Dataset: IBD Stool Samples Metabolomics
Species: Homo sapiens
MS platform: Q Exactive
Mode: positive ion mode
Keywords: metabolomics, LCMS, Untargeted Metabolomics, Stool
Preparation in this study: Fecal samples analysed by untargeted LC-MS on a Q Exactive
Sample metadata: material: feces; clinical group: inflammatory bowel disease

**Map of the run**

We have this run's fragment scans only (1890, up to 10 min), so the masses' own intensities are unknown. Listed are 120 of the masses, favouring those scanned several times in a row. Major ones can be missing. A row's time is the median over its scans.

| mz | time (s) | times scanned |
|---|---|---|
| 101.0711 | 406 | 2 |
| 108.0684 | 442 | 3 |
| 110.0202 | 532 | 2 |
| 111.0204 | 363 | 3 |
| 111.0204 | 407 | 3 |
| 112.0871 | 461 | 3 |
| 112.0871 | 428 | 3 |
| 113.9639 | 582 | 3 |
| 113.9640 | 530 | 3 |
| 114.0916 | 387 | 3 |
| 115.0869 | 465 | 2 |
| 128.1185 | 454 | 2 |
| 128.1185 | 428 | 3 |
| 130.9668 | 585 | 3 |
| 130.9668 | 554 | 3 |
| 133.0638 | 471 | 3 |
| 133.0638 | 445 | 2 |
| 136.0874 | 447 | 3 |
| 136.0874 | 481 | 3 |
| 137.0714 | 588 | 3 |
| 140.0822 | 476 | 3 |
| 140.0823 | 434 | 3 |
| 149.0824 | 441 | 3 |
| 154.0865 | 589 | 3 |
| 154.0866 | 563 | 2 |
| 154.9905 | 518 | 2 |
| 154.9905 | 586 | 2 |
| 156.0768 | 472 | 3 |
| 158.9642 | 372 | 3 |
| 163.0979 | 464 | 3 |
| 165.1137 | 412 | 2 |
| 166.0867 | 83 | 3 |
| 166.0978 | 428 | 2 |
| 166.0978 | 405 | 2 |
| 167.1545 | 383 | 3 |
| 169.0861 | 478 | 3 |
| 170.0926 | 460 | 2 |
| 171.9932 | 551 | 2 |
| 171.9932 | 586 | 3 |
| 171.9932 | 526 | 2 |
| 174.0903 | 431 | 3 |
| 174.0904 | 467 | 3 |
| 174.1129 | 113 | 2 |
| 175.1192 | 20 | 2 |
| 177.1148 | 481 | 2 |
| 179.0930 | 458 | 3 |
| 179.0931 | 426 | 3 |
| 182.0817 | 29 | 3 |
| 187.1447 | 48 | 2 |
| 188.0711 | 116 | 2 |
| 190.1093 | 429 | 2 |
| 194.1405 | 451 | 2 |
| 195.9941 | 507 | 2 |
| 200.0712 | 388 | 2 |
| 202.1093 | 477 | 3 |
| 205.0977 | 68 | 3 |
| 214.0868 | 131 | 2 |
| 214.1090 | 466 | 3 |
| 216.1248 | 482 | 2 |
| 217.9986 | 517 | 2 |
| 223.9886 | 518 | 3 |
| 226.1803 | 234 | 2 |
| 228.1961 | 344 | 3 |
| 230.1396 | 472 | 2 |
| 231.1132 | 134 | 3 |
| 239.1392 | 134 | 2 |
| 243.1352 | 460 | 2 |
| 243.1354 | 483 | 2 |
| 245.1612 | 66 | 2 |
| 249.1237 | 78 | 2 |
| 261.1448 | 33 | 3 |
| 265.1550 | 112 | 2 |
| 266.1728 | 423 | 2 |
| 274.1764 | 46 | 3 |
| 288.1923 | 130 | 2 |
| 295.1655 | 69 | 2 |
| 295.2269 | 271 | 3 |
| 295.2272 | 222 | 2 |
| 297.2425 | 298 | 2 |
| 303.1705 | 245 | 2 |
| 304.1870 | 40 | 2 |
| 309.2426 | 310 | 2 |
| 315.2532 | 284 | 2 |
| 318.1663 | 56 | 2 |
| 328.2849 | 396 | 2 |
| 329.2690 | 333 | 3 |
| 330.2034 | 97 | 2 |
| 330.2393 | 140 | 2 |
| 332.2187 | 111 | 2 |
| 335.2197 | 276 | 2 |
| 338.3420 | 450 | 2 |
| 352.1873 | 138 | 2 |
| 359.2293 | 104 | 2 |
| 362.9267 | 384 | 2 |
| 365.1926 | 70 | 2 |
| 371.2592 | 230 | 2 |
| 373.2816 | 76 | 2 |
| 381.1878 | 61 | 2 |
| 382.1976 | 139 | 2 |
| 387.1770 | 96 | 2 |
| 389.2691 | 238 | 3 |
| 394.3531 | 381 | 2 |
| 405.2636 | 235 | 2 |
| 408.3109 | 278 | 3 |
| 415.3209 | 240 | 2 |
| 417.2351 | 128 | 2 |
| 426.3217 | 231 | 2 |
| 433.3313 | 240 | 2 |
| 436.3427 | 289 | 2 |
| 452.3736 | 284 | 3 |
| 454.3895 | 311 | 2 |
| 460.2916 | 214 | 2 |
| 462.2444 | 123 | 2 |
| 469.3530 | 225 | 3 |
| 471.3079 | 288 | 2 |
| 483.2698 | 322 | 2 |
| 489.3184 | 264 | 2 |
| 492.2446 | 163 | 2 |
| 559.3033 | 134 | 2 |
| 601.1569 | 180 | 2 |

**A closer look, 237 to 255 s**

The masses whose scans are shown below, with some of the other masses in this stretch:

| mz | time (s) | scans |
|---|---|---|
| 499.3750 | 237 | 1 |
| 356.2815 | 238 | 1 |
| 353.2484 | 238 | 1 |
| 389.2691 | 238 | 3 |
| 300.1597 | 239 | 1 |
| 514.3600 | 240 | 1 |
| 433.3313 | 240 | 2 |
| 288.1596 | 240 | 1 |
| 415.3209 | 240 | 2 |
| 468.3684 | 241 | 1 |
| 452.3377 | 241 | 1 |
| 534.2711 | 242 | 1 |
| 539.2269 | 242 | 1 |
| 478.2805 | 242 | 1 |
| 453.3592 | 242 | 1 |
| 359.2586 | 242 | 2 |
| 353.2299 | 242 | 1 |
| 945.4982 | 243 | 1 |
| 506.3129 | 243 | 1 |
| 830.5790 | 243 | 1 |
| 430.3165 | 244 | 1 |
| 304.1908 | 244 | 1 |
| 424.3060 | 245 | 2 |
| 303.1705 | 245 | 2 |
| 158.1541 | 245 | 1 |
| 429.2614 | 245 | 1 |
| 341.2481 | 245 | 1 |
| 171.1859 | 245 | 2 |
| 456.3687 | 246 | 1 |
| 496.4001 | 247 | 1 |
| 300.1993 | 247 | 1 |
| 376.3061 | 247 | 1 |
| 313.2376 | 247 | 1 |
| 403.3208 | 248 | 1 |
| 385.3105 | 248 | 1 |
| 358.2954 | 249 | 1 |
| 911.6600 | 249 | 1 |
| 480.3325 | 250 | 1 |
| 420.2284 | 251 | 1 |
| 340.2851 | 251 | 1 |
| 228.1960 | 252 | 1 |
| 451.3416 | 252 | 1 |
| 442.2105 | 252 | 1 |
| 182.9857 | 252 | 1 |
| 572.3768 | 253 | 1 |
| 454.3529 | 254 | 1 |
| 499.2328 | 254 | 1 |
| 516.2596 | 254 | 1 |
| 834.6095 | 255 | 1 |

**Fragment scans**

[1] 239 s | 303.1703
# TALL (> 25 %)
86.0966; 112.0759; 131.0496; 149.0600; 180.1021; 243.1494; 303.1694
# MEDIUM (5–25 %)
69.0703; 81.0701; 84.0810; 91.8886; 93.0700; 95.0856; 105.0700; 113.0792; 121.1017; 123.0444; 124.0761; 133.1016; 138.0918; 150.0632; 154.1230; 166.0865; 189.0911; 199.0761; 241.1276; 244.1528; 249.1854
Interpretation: Ion C17H23N2O3+, likely [M+H]+ of C17H22N2O3; structure open. This scan alone may not settle the call.
Chance of each structure for C17H22N2O3 [M+H]+:
  CCC1=C(C)C(=O)NC1=Cc1[nH]c(C)c(CCC(=O)O)c1C 0.23
  not listed 0.77
Peak assignments:
  69.0703 C5H9+
  81.0701 C6H9+
  84.0810 C5H10N+
  86.0966 C5H12N+
  93.0700 C7H9+
  95.0856 C7H11+
  105.0700 C8H9+
  112.0759 C6H10NO+
  121.1017 C9H13+
  123.0444 C7H7O2+
  124.0761 C7H10NO+
  131.0496 C9H7O+
  133.1016 C10H13+
  138.0918 C8H12NO+
  149.0600 C9H9O2+
  154.1230 C9H16NO+
  166.0865 C9H12NO2+
  180.1021 C10H14NO2+
  189.0911 C12H13O2+
  199.0761 C13H11O2+
  243.1494 C15H19N2O+ (loss of C2H4O2)
  303.1694 C17H23N2O3+ precursor

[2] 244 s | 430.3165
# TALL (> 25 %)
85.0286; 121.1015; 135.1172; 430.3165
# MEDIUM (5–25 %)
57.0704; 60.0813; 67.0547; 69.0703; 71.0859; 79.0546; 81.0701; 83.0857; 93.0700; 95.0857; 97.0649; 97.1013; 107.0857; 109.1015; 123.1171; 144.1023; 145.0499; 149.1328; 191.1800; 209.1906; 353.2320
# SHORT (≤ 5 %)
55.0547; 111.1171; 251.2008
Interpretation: Lipid: CAR 16:1;O2 (C23H43NO6, [M+H]+).
Peak assignments:
  55.0547 C4H7+
  57.0704 C4H9+
  60.0813 C3H10N+
  67.0547 C5H7+
  69.0703 C5H9+
  71.0859 C5H11+
  79.0546 C6H7+
  81.0701 C6H9+
  83.0857 C6H11+
  85.0286 C4H5O2+
  93.0700 C7H9+
  95.0857 C7H11+
  97.0649 C6H9O+
  97.1013 C7H13+
  107.0857 C8H11+
  109.1015 C8H13+
  111.1171 C8H15+
  121.1015 C9H13+
  123.1171 C9H15+
  135.1172 C10H15+
  144.1023 C7H14NO2+
  145.0499 C6H9O4+
  149.1328 C11H17+
  191.1800 C14H23+
  209.1906 C14H25O+
  251.2008 C16H27O2+
  353.2320 C20H33O5+
  430.3165 C23H44NO6+ precursor

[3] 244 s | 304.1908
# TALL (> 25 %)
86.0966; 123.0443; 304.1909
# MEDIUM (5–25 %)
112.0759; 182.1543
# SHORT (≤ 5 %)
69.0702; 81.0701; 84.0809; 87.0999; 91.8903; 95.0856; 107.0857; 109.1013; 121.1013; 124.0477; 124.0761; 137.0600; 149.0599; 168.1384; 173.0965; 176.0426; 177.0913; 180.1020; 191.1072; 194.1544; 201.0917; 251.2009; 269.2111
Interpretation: Ion formula C18H26NO3+; adduct and structure open.
Peak assignments:
  69.0702 C5H9+
  81.0701 C6H9+
  84.0809 C5H10N+
  86.0966 C5H12N+
  95.0856 C7H11+
  112.0759 C6H10NO+
  123.0443 C7H7O2+
  180.1020 C10H14NO2+
  182.1543 C11H20NO+
  191.1072 C12H15O2+
  194.1544 C12H20NO+
  201.0917 C13H13O2+
  304.1909 C18H26NO3+ precursor

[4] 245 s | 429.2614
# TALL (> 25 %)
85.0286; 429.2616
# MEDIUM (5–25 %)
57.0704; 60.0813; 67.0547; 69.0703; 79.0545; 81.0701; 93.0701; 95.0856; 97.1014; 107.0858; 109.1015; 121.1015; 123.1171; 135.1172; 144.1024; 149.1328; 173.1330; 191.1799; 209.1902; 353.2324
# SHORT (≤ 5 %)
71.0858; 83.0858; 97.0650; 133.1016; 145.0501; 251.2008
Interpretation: Ion C24H38NaO5+, likely [M+Na]+ of C24H38O5; structure open.
Chance of each structure for C24H38O5 [M+Na]+:
  3-Dehydrocholic acid, CC(CCC(=O)O)C1CCC2C3C(O)CC4CC(=O)CCC4(C)C3CC(O)C12C 0.14
  Alfaprostol, COC(=O)CCCC=CCC1C(O)CC(O)C1C#CC(O)CCC1CCCCC1 0.11
  3alpha,6beta,7beta-Trihydroxy-5beta-chol-22-en-24-oic Acid, CC(C=CC(=O)O)C1CCC2C3C(O)C(O)C4CC(O)CCC4(C)C3CCC12C 0.05
  not listed 0.70
Peak assignments:
  57.0704 C4H9+
  67.0547 C5H7+
  69.0703 C5H9+
  71.0858 C5H11+
  79.0545 C6H7+
  81.0701 C6H9+
  83.0858 C6H11+
  85.0286 C4H5O2+
  93.0701 C7H9+
  95.0856 C7H11+
  97.0650 C6H9O+
  97.1014 C7H13+
  107.0858 C8H11+
  109.1015 C8H13+
  121.1015 C9H13+
  123.1171 C9H15+
  133.1016 C10H13+
  135.1172 C10H15+
  145.0501 C6H9O4+
  149.1328 C11H17+
  173.1330 C13H17+
  191.1799 C14H23+
  209.1902 C14H25O+
  251.2008 C16H27O2+
  353.2324 C20H33O5+ (loss of C4H5Na)
  429.2616 C24H38NaO5+ precursor

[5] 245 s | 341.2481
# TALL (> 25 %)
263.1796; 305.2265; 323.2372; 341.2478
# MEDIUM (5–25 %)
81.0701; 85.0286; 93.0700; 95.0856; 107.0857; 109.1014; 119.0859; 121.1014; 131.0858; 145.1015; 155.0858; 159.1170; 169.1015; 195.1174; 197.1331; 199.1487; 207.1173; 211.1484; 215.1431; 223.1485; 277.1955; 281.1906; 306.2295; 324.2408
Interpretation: Ion formula C23H33O2+; adduct and structure open.
Peak assignments:
  81.0701 C6H9+
  85.0286 C4H5O2+
  93.0700 C7H9+
  95.0856 C7H11+
  107.0857 C8H11+
  109.1014 C8H13+
  119.0859 C9H11+
  121.1014 C9H13+
  131.0858 C10H11+
  145.1015 C11H13+
  155.0858 C12H11+
  159.1170 C12H15+
  169.1015 C13H13+
  195.1174 C15H15+
  197.1331 C15H17+
  199.1487 C15H19+
  211.1484 C16H19+
  215.1431 C15H19O+
  223.1485 C17H19+
  263.1796 C20H23+
  277.1955 C21H25+
  281.1906 C20H25O+ (loss of C3H8O)
  305.2265 C23H29+ (loss of 2 H2O)
  323.2372 C23H31O+ (loss of H2O)
  341.2478 C23H33O2+ precursor

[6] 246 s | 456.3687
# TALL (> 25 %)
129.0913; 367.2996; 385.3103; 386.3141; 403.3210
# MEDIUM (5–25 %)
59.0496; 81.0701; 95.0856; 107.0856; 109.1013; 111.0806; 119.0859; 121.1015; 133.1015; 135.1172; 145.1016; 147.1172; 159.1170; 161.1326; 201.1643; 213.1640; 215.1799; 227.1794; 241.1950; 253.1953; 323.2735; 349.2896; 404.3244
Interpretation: [M+NH4]+ of C26H46O5; a weak lead is CC(O)C(O)CCC(C)C1CCC2C3C(O)CC4CC(O)CCC4(C)C3CC(O)C12C or something close to it.
Chance of each structure for C26H46O5 [M+NH4]+:
  CC(O)C(O)CCC(C)C1CCC2C3C(O)CC4CC(O)CCC4(C)C3CC(O)C12C 0.22
  CC(CCC(O)CCO)C1CCC2C3C(O)CC4CC(O)CCC4(C)C3CC(O)C12C 0.13
  not listed 0.65
Peak assignments:
  59.0496 C3H7O+
  81.0701 C6H9+
  95.0856 C7H11+
  107.0856 C8H11+
  109.1013 C8H13+
  111.0806 C7H11O+
  119.0859 C9H11+
  121.1015 C9H13+
  129.0913 C7H13O2+
  133.1015 C10H13+
  135.1172 C10H15+
  145.1016 C11H13+
  147.1172 C11H15+
  159.1170 C12H15+
  161.1326 C12H17+
  201.1643 C15H21+
  213.1640 C16H21+
  215.1799 C16H23+
  227.1794 C17H23+
  241.1950 C18H25+
  323.2735 C24H35+
  367.2996 C26H39O+
  385.3103 C26H41O2+
  403.3210 C26H43O3+ (loss of 2 H2O + NH3)

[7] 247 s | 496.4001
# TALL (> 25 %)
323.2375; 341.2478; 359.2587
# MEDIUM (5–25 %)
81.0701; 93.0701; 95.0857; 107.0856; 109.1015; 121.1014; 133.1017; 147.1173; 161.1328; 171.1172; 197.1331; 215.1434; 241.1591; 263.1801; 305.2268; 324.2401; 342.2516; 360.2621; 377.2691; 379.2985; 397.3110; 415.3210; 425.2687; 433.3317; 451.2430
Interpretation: Tentative composition C29H54NO5+. Much of the strong signal is not assigned to this ion.

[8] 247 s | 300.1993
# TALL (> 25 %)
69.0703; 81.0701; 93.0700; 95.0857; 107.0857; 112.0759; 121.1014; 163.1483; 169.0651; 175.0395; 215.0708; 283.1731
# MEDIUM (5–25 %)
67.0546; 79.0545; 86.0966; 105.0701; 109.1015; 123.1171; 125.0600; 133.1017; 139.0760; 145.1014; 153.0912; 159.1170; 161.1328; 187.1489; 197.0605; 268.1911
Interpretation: Tentative composition C16H30NO2S+.
Peak assignments:
  67.0546 C5H7+
  69.0703 C5H9+
  79.0545 C6H7+
  81.0701 C6H9+
  86.0966 C5H12N+
  93.0700 C7H9+
  95.0857 C7H11+
  105.0701 C8H9+
  107.0857 C8H11+
  109.1015 C8H13+
  112.0759 C6H10NO+
  121.1014 C9H13+
  123.1171 C9H15+
  125.0600 C7H9O2+
  133.1017 C10H13+
  139.0760 C8H11O2+
  145.1014 C11H13+
  153.0912 C9H13O2+
  159.1170 C12H15+
  161.1328 C12H17+
  163.1483 C12H19+
  187.1489 C14H19+
  283.1731 C16H27O2S+ (loss of NH3)

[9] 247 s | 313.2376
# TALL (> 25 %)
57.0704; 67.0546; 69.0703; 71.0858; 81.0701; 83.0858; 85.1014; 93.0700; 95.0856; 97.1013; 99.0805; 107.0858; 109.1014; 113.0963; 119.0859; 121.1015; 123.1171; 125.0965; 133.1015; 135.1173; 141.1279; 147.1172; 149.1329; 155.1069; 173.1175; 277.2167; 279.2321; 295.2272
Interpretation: Ion formula C18H33O4+; adduct and structure open.
Peak assignments:
  57.0704 C4H9+
  67.0546 C5H7+
  69.0703 C5H9+
  71.0858 C5H11+
  81.0701 C6H9+
  83.0858 C6H11+
  85.1014 C6H13+
  93.0700 C7H9+
  95.0856 C7H11+
  97.1013 C7H13+
  99.0805 C6H11O+
  107.0858 C8H11+
  109.1014 C8H13+
  113.0963 C7H13O+
  119.0859 C9H11+
  121.1015 C9H13+
  123.1171 C9H15+
  125.0965 C8H13O+
  133.1015 C10H13+
  135.1173 C10H15+
  141.1279 C9H17O+
  147.1172 C11H15+
  149.1329 C11H17+
  155.1069 C9H15O2+
  173.1175 C9H17O3+
  277.2167 C18H29O2+ (loss of 2 H2O)
  295.2272 C18H31O3+ (loss of H2O)

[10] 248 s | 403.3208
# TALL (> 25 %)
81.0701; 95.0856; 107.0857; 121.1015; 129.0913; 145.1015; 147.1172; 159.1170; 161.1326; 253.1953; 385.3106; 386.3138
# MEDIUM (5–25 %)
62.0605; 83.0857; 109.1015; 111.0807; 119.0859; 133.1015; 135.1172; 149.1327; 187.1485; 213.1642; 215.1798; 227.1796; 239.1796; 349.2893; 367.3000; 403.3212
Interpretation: Elutes with scan 6, and together they fit one molecule, C26H46O5, as [M+NH4]+ there and [M+H-2H2O]+ here. The ion is then C26H43O3+.
Peak assignments:
  81.0701 C6H9+
  83.0857 C6H11+
  95.0856 C7H11+
  107.0857 C8H11+
  109.1015 C8H13+
  111.0807 C7H11O+
  119.0859 C9H11+
  121.1015 C9H13+
  129.0913 C7H13O2+
  133.1015 C10H13+
  135.1172 C10H15+
  145.1015 C11H13+
  147.1172 C11H15+
  149.1327 C11H17+
  159.1170 C12H15+
  161.1326 C12H17+
  187.1485 C14H19+
  213.1642 C16H21+
  215.1798 C16H23+
  227.1796 C17H23+
  349.2893 C26H37+ (loss of 3 H2O)
  367.3000 C26H39O+ (loss of 2 H2O)
  385.3106 C26H41O2+ (loss of H2O)
  403.3212 C26H43O3+ precursor

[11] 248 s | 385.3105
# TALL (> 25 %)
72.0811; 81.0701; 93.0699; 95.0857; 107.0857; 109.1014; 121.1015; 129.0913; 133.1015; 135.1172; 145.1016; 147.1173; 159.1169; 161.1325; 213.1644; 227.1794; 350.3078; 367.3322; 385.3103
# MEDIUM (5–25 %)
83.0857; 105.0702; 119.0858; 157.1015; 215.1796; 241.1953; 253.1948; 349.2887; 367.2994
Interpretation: Ion formula C26H41O2+; adduct and structure open. Class: Steroids and steroid derivatives.
Peak assignments:
  81.0701 C6H9+
  83.0857 C6H11+
  93.0699 C7H9+
  95.0857 C7H11+
  105.0702 C8H9+
  107.0857 C8H11+
  109.1014 C8H13+
  119.0858 C9H11+
  121.1015 C9H13+
  129.0913 C7H13O2+
  133.1015 C10H13+
  135.1172 C10H15+
  145.1016 C11H13+
  147.1173 C11H15+
  157.1015 C12H13+
  159.1169 C12H15+
  161.1325 C12H17+
  213.1644 C16H21+
  215.1796 C16H23+
  227.1794 C17H23+
  241.1953 C18H25+
  253.1948 C19H25+
  349.2887 C26H37+ (loss of 2 H2O)
  367.2994 C26H39O+ (loss of H2O)
  385.3103 C26H41O2+ precursor

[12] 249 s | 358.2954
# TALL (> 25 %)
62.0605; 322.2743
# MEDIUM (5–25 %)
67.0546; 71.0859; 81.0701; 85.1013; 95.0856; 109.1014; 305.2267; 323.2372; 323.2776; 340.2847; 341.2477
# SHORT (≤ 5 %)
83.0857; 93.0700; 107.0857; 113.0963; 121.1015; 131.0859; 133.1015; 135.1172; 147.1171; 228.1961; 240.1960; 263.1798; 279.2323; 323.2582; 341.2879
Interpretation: Ion formula C20H40NO4+; adduct and structure open.
Peak assignments:
  62.0605 C2H8NO+
  67.0546 C5H7+
  71.0859 C5H11+
  81.0701 C6H9+
  85.1013 C6H13+
  93.0700 C7H9+
  95.0856 C7H11+
  107.0857 C8H11+
  109.1014 C8H13+
  121.1015 C9H13+
  322.2743 C20H36NO2+ (loss of 2 H2O)
  323.2582 C20H35O3+ (loss of H2O + NH3)
  340.2847 C20H38NO3+ (loss of H2O)

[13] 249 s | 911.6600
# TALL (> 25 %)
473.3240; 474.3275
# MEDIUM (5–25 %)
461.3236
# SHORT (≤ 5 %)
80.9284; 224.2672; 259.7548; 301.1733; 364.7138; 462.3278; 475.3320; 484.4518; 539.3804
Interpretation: A weak lead: CAR 18:2;O2, C25H45NO6, [2M+H]+. Another ion of the same compound would help confirm this.
Peak assignments:
  461.3236 C23H45N2O7+
  473.3240 C24H45N2O7+

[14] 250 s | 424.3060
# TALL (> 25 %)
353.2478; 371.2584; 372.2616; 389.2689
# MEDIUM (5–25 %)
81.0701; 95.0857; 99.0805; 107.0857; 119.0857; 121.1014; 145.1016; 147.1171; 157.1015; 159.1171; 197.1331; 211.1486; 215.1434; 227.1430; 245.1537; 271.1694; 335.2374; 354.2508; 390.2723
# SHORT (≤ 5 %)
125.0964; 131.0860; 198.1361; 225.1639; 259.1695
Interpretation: Comes out with scan 4, and the two masses fit one molecule, C24H38O5, as [M+Na]+ there and [M+NH4]+ here. Likely 3-alpha-7-beta-12-keto, CC(CCC(=O)O)C1CCC2C3C(O)CC4CC(O)CCC4(C)C3CC(=O)C12C or a close isomer (C24H38O5, [M+NH4]+).
Chance of each structure for C24H38O5 [M+NH4]+:
  3-alpha-7-beta-12-keto, CC(CCC(=O)O)C1CCC2C3C(O)CC4CC(O)CCC4(C)C3CC(=O)C12C 0.45
  CC(CCC(=O)O)C1CCC2C3C(=O)C(O)C4CC(O)CCC4(C)C3CCC12C 0.05
  3alpha,12beta-Dihydroxy-11-oxo-5beta-cholan-24-oic Acid, CC(CCC(=O)O)C1CCC2C3CCC4CC(O)CCC4(C)C3C(=O)C(O)C12C 0.04
  CC(CCC(=O)O)C1CCC2C3OC(=O)CC4CC(O)CCC4(C)C3CCC12C 0.03
  CC(CCC(=O)O)C1CC(=O)C2C3CCC4CC(O)CCC4(C)C3CC(O)C12C 0.03
  not listed 0.40
Peak assignments:
  81.0701 C6H9+
  95.0857 C7H11+
  99.0805 C6H11O+
  107.0857 C8H11+
  119.0857 C9H11+
  121.1014 C9H13+
  125.0964 C8H13O+
  131.0860 C10H11+
  145.1016 C11H13+
  147.1171 C11H15+
  157.1015 C12H13+
  159.1171 C12H15+
  197.1331 C15H17+
  211.1486 C16H19+
  215.1434 C15H19O+
  225.1639 C17H21+
  227.1430 C16H19O+
  335.2374 C24H31O+
  353.2478 C24H33O2+
  371.2584 C24H35O3+ (loss of 2 H2O + NH3)
  389.2689 C24H37O4+ (loss of H2O + NH3)

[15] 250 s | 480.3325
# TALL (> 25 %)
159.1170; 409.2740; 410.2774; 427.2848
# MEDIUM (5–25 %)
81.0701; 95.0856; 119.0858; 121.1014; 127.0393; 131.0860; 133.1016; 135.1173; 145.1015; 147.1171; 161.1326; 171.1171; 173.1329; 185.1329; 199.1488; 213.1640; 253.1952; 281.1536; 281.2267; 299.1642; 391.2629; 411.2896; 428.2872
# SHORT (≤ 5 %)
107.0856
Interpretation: Ion C27H46NO6+, likely [M+NH4]+ of C27H42O6; structure open.
Peak assignments:
  81.0701 C6H9+
  95.0856 C7H11+
  107.0856 C8H11+
  119.0858 C9H11+
  121.1014 C9H13+
  127.0393 C6H7O3+
  131.0860 C10H11+
  133.1016 C10H13+
  135.1173 C10H15+
  145.1015 C11H13+
  147.1171 C11H15+
  159.1170 C12H15+
  161.1326 C12H17+
  171.1171 C13H15+
  173.1329 C13H17+
  185.1329 C14H17+
  199.1488 C15H19+
  213.1640 C16H21+
  253.1952 C19H25+
  391.2629 C27H35O2+
  409.2740 C27H37O3+
  427.2848 C27H39O4+ (loss of 2 H2O + NH3)

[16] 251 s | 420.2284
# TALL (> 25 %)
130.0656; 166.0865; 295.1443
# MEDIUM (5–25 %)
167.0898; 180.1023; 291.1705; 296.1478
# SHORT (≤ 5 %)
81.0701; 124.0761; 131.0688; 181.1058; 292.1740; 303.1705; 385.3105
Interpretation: Tentative composition C25H30N3O3+.
Peak assignments:
  130.0656 C9H8N+
  166.0865 C9H12NO2+
  180.1023 C10H14NO2+
  291.1705 C16H23N2O3+
  295.1443 C18H19N2O2+
  303.1705 C17H23N2O3+

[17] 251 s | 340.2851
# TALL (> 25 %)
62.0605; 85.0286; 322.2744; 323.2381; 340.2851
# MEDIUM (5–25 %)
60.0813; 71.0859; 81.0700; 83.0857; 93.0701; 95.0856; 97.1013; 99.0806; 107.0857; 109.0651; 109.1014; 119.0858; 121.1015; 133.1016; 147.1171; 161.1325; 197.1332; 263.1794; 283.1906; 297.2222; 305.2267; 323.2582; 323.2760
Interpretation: Ion C20H38NO3+, likely [M+H]+ of C20H37NO3; structure open.
Peak assignments:
  60.0813 C3H10N+
  62.0605 C2H8NO+
  71.0859 C5H11+
  81.0700 C6H9+
  83.0857 C6H11+
  85.0286 C4H5O2+
  93.0701 C7H9+
  95.0856 C7H11+
  97.1013 C7H13+
  99.0806 C6H11O+
  107.0857 C8H11+
  109.0651 C7H9O+
  109.1014 C8H13+
  119.0858 C9H11+
  121.1015 C9H13+
  133.1016 C10H13+
  147.1171 C11H15+
  161.1325 C12H17+
  322.2744 C20H36NO2+ (loss of H2O)
  323.2582 C20H35O3+ (loss of NH3)
  340.2851 C20H38NO3+ precursor

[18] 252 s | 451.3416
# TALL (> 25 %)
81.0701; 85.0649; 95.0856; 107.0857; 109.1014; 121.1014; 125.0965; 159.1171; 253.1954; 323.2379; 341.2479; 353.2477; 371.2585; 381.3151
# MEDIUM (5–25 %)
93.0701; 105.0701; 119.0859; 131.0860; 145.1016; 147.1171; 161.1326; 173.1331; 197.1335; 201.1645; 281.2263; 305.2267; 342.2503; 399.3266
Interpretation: Tentative composition C27H47O5+. This scan alone may not settle the call.
Peak assignments:
  81.0701 C6H9+
  85.0649 C5H9O+
  93.0701 C7H9+
  95.0856 C7H11+
  105.0701 C8H9+
  107.0857 C8H11+
  109.1014 C8H13+
  119.0859 C9H11+
  121.1014 C9H13+
  125.0965 C8H13O+
  131.0860 C10H11+
  145.1016 C11H13+
  147.1171 C11H15+
  159.1171 C12H15+
  161.1326 C12H17+
  173.1331 C13H17+
  197.1335 C15H17+
  201.1645 C15H21+
  353.2477 C24H33O2+
  371.2585 C24H35O3+

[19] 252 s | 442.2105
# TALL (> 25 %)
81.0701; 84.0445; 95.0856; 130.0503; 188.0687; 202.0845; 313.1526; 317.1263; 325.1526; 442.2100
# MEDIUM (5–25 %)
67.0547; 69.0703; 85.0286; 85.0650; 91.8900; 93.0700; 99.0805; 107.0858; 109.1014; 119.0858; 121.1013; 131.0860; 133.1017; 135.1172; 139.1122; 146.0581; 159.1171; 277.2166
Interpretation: Ion C25H29N3NaO3+, likely [M+Na]+ of C25H29N3O3; structure open. This scan alone may not settle the call.
Peak assignments:
  67.0547 C5H7+
  69.0703 C5H9+
  81.0701 C6H9+
  84.0445 C4H6NO+
  85.0286 C4H5O2+
  85.0650 C5H9O+
  93.0700 C7H9+
  95.0856 C7H11+
  99.0805 C6H11O+
  107.0858 C8H11+
  109.1014 C8H13+
  119.0858 C9H11+
  121.1013 C9H13+
  130.0503 C5H8NO3+
  131.0860 C10H11+
  133.1017 C10H13+
  135.1172 C10H15+
  139.1122 C9H15O+
  146.0581 C7H9NNaO+
  159.1171 C12H15+
  188.0687 C9H11NNaO2+
  202.0845 C10H13NNaO2+
  313.1526 C16H22N2NaO3+
  317.1263 C18H18N2NaO2+
  325.1526 C17H22N2NaO3+
  442.2100 C25H29N3NaO3+ precursor

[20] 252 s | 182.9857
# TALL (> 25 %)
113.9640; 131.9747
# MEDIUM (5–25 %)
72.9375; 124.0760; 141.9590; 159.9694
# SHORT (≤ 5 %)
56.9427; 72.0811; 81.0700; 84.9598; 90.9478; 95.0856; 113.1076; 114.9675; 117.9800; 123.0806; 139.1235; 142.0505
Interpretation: Reads as inorganic or metal-containing ion.

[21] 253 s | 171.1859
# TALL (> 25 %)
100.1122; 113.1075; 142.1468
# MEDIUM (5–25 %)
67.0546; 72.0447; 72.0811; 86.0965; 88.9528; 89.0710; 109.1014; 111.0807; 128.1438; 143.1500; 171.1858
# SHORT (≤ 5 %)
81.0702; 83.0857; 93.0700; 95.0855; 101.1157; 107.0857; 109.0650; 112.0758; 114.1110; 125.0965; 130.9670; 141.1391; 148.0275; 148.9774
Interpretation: Ion C10H23N2+, likely [M+H]+ of C10H22N2; structure open.
Chance of each structure for C10H22N2 [M+H]+:
  N,N,N',N'-tetraethylethene-1,2-diamine, CCN(C=CN(CC)CC)CC 0.17
  not listed 0.83
Peak assignments:
  67.0546 C5H7+
  72.0811 C4H10N+ (loss of C6H13N)
  86.0965 C5H12N+ (loss of C5H11N)
  100.1122 C6H14N+ (loss of C4H9N)
  113.1075 C6H13N2+ (loss of C4H10)
  128.1438 C8H18N+ (loss of C2H5N)
  171.1858 C10H23N2+ precursor

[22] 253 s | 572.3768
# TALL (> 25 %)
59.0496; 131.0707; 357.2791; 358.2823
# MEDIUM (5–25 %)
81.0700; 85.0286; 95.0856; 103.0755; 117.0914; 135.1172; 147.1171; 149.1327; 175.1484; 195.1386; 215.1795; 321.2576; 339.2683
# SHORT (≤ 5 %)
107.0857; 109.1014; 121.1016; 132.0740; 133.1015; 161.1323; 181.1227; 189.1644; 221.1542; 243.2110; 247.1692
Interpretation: Ion formula C30H54NO9+; adduct and structure open.

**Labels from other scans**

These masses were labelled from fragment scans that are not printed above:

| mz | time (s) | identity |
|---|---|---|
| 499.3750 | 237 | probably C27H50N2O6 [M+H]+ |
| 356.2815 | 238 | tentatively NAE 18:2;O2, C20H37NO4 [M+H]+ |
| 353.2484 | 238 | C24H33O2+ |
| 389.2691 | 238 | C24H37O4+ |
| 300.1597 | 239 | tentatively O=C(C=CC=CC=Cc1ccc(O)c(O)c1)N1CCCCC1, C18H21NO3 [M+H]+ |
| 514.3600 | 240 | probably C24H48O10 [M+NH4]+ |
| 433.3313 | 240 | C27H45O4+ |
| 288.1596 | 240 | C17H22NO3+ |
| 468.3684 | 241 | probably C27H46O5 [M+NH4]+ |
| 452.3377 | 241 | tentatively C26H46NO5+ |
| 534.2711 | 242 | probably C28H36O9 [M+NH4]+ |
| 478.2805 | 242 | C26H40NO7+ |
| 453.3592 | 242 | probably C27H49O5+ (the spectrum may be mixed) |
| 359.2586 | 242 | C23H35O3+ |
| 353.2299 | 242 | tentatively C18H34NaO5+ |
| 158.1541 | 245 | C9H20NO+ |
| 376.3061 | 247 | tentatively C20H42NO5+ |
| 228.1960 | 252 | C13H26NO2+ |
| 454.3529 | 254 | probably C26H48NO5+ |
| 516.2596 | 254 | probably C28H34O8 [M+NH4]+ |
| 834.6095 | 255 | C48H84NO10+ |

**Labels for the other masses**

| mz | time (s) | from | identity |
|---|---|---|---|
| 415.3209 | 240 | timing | probably [M+H-2H2O]+ of the molecule that gives 468.3684 (C27H46O5) |
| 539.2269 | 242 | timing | probably [M+Na]+ of the molecule that gives 534.2711 (C28H36O9) |
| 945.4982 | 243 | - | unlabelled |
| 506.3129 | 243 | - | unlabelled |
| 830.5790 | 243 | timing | probably [2M+NH4]+ of the molecule that gives 424.3060 (likely 3-alpha-7-beta-12-keto or an isomer) |
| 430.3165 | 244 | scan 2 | CAR 16:1;O2, C23H43NO6 [M+H]+ |
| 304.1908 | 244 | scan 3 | C18H26NO3+ |
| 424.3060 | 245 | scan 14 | likely 3-alpha-7-beta-12-keto or an isomer, C24H38O5 [M+NH4]+ |
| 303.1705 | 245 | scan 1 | probably C17H22N2O3 [M+H]+ |
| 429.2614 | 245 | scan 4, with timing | probably [M+Na]+ of the molecule that gives 424.3060 (likely 3-alpha-7-beta-12-keto or an isomer) |
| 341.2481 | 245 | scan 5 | C23H33O2+ |
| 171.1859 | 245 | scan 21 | probably C10H22N2 [M+H]+ |
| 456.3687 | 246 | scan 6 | tentatively CC(O)C(O)CCC(C)C1CCC2C3C(O)CC4CC(O)CCC4(C)C3CC(O)C12C or an isomer, C26H46O5 [M+NH4]+ |
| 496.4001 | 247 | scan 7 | tentatively C29H54NO5+ (the spectrum may be mixed) |
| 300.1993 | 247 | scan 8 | tentatively C16H30NO2S+ |
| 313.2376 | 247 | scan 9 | C18H33O4+ |
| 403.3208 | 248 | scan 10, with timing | probably [M+H-2H2O]+ of the molecule that gives 456.3687 (C26H46O5) |
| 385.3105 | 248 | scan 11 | C26H41O2+ |
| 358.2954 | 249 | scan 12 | C20H40NO4+ |
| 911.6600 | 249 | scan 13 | tentatively CAR 18:2;O2, C25H45NO6 [2M+H]+ |
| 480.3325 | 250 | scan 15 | probably C27H42O6 [M+NH4]+ |
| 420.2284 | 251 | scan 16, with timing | probably [M+H]+ of the molecule that gives 442.2105 (C25H29N3O3) |
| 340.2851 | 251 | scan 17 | probably C20H37NO3 [M+H]+ |
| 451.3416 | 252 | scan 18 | tentatively C27H47O5+ |
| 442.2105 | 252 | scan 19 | probably C25H29N3O3 [M+Na]+ |
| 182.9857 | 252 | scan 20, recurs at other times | probably an inorganic or metal-containing ion (perhaps background, or a peak's tail) |
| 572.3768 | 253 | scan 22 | probably C30H54NO9+ |
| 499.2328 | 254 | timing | probably [M+H]+ of the molecule that gives 516.2596 (C28H34O8) |

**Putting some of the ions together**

- At 241 s, 2 masses probably come from one molecule, C27H46O5: 468.3684 [M+NH4]+ and 415.3209 [M+H-2H2O]+.
- At 242 s, 2 masses probably come from one molecule, C28H36O9: 534.2711 [M+NH4]+ and 539.2269 [M+Na]+.
- At 245 s, 3 masses probably come from one molecule, likely 3-alpha-7-beta-12-keto or an isomer (C24H38O5): 424.3060 [M+NH4]+, 429.2614 [M+Na]+ and 830.5790 [2M+NH4]+.
- At 246 s, 2 masses probably come from one molecule, tentatively CC(O)C(O)CCC(C)C1CCC2C3C(O)CC4CC(O)CCC4(C)C3CC(O)C12C or an isomer (C26H46O5): 456.3687 [M+NH4]+ and 403.3208 [M+H-2H2O]+.
- At 252 s, 2 masses probably come from one molecule, C25H29N3O3: 442.2105 [M+Na]+ and 420.2284 [M+H]+.
- At 254 s, 2 masses probably come from one molecule, C28H34O8: 516.2596 [M+NH4]+ and 499.2328 [M+H]+.